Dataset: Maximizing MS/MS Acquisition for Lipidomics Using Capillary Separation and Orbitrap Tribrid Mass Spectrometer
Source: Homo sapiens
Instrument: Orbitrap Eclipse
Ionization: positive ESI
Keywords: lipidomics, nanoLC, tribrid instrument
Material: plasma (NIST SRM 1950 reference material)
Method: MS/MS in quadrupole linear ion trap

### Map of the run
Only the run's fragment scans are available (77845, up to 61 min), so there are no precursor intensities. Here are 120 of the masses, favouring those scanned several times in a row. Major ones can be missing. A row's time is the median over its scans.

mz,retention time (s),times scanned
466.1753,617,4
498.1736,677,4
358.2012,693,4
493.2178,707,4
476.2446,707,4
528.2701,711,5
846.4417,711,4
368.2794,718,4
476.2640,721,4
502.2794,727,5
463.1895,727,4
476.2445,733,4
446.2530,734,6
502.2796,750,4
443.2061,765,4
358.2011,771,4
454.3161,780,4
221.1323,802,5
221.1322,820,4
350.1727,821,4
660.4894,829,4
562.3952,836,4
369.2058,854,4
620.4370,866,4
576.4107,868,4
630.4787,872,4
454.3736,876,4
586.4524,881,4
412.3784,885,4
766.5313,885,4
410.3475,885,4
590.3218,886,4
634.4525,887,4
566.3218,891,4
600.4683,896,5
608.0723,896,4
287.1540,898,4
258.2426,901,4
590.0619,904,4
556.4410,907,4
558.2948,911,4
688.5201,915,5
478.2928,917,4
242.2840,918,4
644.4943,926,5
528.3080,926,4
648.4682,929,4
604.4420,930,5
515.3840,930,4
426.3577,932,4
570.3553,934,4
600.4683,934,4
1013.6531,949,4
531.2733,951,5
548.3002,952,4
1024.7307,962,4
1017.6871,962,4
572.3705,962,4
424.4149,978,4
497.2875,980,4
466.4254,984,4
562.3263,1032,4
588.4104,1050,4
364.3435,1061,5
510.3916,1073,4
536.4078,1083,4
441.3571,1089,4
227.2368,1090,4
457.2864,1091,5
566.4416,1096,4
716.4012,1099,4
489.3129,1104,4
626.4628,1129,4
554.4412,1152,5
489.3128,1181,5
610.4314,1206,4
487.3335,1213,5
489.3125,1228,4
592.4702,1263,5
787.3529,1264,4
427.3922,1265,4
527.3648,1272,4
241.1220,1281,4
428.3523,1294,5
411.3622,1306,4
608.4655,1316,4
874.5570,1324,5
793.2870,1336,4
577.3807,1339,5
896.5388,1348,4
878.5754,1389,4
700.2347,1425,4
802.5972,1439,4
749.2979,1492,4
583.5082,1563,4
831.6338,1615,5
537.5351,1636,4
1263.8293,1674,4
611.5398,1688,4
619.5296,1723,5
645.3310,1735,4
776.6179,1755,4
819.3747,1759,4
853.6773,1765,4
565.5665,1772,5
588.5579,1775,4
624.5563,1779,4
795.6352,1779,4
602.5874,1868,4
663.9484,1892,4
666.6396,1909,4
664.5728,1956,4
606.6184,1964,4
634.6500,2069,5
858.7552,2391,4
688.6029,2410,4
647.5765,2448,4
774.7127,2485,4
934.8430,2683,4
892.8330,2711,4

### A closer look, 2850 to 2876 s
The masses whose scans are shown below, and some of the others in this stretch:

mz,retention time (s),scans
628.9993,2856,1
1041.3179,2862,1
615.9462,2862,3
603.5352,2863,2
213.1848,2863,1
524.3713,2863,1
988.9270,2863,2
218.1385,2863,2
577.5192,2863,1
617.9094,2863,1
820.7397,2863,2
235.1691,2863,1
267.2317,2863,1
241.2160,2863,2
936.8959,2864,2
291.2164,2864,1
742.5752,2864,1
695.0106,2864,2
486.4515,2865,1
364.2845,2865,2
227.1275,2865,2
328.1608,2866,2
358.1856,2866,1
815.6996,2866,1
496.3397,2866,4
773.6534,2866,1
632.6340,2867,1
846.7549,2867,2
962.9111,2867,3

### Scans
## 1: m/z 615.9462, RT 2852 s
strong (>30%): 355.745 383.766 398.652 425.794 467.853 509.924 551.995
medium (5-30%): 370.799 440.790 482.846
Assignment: Reads as inorganic or metal-containing ion. (p = 0.65)

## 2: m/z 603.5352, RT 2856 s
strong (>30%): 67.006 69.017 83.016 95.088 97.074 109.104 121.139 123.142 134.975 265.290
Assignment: Tentative composition C39H71O4+.

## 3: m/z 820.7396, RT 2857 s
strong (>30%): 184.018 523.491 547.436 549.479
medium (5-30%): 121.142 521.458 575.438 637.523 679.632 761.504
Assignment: Tentative composition C51H98NO6+. Much of the strong signal is not assigned to this ion.

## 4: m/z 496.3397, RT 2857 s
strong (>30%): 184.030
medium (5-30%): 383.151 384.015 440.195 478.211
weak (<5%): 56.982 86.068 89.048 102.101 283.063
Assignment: Tentative composition C24H51NO7P+.

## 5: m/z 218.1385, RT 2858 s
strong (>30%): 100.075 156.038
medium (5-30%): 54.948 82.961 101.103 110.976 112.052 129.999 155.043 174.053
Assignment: Ion formula C10H20NO4+; adduct and structure open. (p = 0.98).
Peak formulas, by exact mass:
- 100.075 C5H10NO+ (loss of C5H10O3)

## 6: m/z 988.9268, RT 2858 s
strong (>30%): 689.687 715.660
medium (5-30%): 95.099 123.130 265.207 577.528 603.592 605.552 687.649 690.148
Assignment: Ion formula C63H122NO6+; adduct and structure open.

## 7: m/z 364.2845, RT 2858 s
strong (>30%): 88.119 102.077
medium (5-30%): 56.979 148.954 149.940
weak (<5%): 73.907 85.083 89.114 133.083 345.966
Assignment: Tentative composition C22H38NO3+. Much of the strong signal is not assigned to this ion.

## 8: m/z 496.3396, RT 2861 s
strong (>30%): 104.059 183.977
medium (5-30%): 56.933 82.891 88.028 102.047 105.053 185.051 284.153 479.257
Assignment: Tentative composition C24H51NO7P+. (p = 0.85)

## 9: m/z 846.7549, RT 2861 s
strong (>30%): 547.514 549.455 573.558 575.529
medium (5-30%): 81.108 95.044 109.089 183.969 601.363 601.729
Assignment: Tentative composition C53H100NO6+.

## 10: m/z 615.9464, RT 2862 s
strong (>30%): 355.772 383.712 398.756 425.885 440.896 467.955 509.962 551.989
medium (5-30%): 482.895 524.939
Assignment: Reads as inorganic or metal-containing ion. (p = 0.65)

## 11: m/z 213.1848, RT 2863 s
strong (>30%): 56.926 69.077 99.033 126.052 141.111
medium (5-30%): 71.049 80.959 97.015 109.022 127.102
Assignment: Tentative composition C13H25O2+. Much of the strong signal is not assigned to this ion.

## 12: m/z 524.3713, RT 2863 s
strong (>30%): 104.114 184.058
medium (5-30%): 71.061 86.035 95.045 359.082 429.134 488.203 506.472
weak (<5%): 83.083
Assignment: Tentative composition C26H55NO7P+.

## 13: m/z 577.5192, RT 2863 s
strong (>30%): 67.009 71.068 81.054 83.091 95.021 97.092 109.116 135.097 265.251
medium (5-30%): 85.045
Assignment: Tentative composition C37H69O4+.

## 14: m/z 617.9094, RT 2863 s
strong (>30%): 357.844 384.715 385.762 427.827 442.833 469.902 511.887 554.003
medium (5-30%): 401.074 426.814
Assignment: Reads as inorganic or metal-containing ion. (p = 0.65)

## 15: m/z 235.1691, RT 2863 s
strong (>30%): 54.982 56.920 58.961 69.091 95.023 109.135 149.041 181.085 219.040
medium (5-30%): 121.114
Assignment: Tentative composition C15H23O2+. Much of the strong signal is not assigned to this ion.

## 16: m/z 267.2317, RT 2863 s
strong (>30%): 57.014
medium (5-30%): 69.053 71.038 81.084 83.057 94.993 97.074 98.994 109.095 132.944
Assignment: Tentative composition C17H31O2+. Much of the strong signal is not assigned to this ion.

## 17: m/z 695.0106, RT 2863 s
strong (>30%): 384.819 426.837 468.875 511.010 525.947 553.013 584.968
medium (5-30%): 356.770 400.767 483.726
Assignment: Reads as inorganic or metal-containing ion. (p = 0.65)

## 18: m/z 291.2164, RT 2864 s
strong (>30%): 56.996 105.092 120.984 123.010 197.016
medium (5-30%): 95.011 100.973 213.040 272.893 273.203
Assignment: Unassigned.

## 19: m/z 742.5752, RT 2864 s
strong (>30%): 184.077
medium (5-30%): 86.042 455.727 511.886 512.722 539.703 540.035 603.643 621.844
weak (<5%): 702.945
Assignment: Tentative composition C42H81NO7P+.

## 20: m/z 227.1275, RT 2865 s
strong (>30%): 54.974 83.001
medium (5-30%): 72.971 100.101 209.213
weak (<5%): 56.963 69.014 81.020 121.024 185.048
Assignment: Ion formula C12H19O4+; adduct and structure open. This scan alone may not settle the call. Much of the strong signal is not assigned to this ion.

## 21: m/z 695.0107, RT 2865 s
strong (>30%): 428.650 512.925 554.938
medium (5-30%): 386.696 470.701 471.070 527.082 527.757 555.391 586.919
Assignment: Reads as inorganic or metal-containing ion. (p = 0.65)

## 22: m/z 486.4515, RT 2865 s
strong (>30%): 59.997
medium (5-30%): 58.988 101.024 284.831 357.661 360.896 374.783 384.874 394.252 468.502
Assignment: Tentative composition C29H60NO4+. Much of the strong signal is not assigned to this ion.

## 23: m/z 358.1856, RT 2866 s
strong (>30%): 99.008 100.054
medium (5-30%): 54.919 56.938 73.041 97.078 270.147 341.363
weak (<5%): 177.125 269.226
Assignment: Tentative composition C17H28NO7+. (p = 0.51).
Peak formulas, by exact mass:
- 99.008 C4H3O3+

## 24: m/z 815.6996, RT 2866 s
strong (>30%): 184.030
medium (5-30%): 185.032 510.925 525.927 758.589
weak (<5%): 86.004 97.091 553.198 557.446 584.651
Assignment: Tentatively the lipid SM 42:1;O2 (C47H95N2O6P, [M+H]+). (p = 0.57)

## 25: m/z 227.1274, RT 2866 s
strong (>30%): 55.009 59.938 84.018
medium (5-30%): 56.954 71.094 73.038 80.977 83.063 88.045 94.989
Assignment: Tentative composition C12H19O4+. This scan alone may not settle the call. Much of the strong signal is not assigned to this ion.

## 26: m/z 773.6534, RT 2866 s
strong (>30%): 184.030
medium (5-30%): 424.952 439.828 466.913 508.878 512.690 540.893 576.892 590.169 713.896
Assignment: Tentative composition C44H90N2O6P+. (p = 0.54)

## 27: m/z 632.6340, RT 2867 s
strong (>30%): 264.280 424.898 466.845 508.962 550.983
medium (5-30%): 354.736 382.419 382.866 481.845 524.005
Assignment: Tentative composition C42H82NO2+. Much of the strong signal is not assigned to this ion.

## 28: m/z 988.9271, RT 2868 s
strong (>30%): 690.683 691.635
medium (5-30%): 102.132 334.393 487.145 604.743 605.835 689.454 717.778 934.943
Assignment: Tentative composition C63H122NO6+. Much of the strong signal is not assigned to this ion.

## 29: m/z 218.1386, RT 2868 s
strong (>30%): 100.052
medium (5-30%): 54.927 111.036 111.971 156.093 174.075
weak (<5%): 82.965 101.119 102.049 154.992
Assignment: Ion formula C10H20NO4+; adduct and structure open. (p = 0.93).
Peak formulas, by exact mass:
- 174.075 C7H12NO4+ (loss of C3H8)

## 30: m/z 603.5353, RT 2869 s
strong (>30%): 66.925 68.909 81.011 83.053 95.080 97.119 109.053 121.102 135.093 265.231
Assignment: Tentative composition C39H71O4+.

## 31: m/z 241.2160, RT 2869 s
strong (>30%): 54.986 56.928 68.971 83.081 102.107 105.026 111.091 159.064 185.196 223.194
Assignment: Not annotated.

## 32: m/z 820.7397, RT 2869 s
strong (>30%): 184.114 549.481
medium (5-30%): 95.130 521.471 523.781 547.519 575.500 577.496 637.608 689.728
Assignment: Tentative composition C51H98NO6+. Much of the strong signal is not assigned to this ion.

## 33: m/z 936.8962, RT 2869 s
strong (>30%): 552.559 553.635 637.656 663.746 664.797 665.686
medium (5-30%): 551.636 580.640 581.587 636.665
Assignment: Tentative composition C59H118NO6+.

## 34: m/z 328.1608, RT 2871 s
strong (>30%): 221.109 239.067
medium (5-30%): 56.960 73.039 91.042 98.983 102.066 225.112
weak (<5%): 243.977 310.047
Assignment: Not annotated.

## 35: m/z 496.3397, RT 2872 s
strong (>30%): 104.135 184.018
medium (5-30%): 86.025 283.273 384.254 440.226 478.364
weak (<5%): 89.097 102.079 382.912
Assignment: Ion formula C24H51NO7P+; adduct and structure open. This scan alone may not settle the call. Much of the strong signal is not assigned to this ion.

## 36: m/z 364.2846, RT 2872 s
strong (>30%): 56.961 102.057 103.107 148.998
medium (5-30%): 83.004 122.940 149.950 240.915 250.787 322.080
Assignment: Tentative composition C22H38NO3+. Much of the strong signal is not assigned to this ion.

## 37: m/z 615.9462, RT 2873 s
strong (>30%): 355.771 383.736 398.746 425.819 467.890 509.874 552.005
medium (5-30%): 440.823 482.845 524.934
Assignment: Reads as inorganic or metal-containing ion. (p = 0.65)

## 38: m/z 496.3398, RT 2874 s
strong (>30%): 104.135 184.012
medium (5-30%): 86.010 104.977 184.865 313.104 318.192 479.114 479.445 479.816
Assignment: Tentative composition C24H51NO7P+. Much of the strong signal is not assigned to this ion.

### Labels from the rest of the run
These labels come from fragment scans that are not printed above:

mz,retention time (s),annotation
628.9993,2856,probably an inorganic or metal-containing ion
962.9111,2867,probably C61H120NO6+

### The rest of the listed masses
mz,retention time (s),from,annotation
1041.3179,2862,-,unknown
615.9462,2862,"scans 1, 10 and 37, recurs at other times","probably an inorganic or metal-containing ion (perhaps background, or a peak's tail)"
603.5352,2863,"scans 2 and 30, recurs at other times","tentatively C39H71O4+ (perhaps background, or a peak's tail)"
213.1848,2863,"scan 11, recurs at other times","tentatively C13H25O2+ (the spectrum may be mixed) (perhaps background, or a peak's tail)"
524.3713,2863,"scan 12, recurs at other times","tentatively C26H55NO7P+ (perhaps background, or a peak's tail)"
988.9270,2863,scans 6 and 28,probably C63H122NO6+
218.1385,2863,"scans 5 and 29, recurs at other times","C10H20NO4+ (perhaps background, or a peak's tail)"
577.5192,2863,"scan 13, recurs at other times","tentatively C37H69O4+ (perhaps background, or a peak's tail)"
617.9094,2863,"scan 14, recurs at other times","probably an inorganic or metal-containing ion (perhaps background, or a peak's tail)"
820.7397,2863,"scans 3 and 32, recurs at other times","tentatively C51H98NO6+ (the spectrum may be mixed) (perhaps background, or a peak's tail)"
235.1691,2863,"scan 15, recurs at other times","tentatively C15H23O2+ (the spectrum may be mixed) (perhaps background, or a peak's tail)"
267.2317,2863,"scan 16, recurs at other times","tentatively C17H31O2+ (the spectrum may be mixed) (perhaps background, or a peak's tail)"
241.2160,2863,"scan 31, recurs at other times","unknown (perhaps background, or a peak's tail)"
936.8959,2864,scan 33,tentatively C59H118NO6+
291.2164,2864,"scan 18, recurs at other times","unknown (perhaps background, or a peak's tail)"
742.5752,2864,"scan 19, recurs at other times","tentatively C42H81NO7P+ (perhaps background, or a peak's tail)"
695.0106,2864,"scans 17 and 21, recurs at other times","probably an inorganic or metal-containing ion (perhaps background, or a peak's tail)"
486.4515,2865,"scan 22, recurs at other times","tentatively C29H60NO4+ (the spectrum may be mixed) (perhaps background, or a peak's tail)"
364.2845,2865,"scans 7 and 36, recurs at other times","tentatively C22H38NO3+ (the spectrum may be mixed) (perhaps background, or a peak's tail)"
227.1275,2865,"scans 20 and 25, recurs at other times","probably C12H19O4+ (the spectrum may be mixed) (perhaps background, or a peak's tail)"
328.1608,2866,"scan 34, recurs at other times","unknown (perhaps background, or a peak's tail)"
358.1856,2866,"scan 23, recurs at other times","tentatively C17H28NO7+ (perhaps background, or a peak's tail)"
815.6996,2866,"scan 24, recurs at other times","tentatively SM 42:1;O2, C47H95N2O6P [M+H]+ (perhaps background, or a peak's tail)"
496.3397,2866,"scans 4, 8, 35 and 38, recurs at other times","tentatively C24H51NO7P+ (perhaps background, or a peak's tail)"
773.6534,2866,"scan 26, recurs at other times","tentatively C44H90N2O6P+ (perhaps background, or a peak's tail)"
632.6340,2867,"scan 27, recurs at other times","tentatively C42H82NO2+ (the spectrum may be mixed) (perhaps background, or a peak's tail)"
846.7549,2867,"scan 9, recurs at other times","tentatively C53H100NO6+ (perhaps background, or a peak's tail)"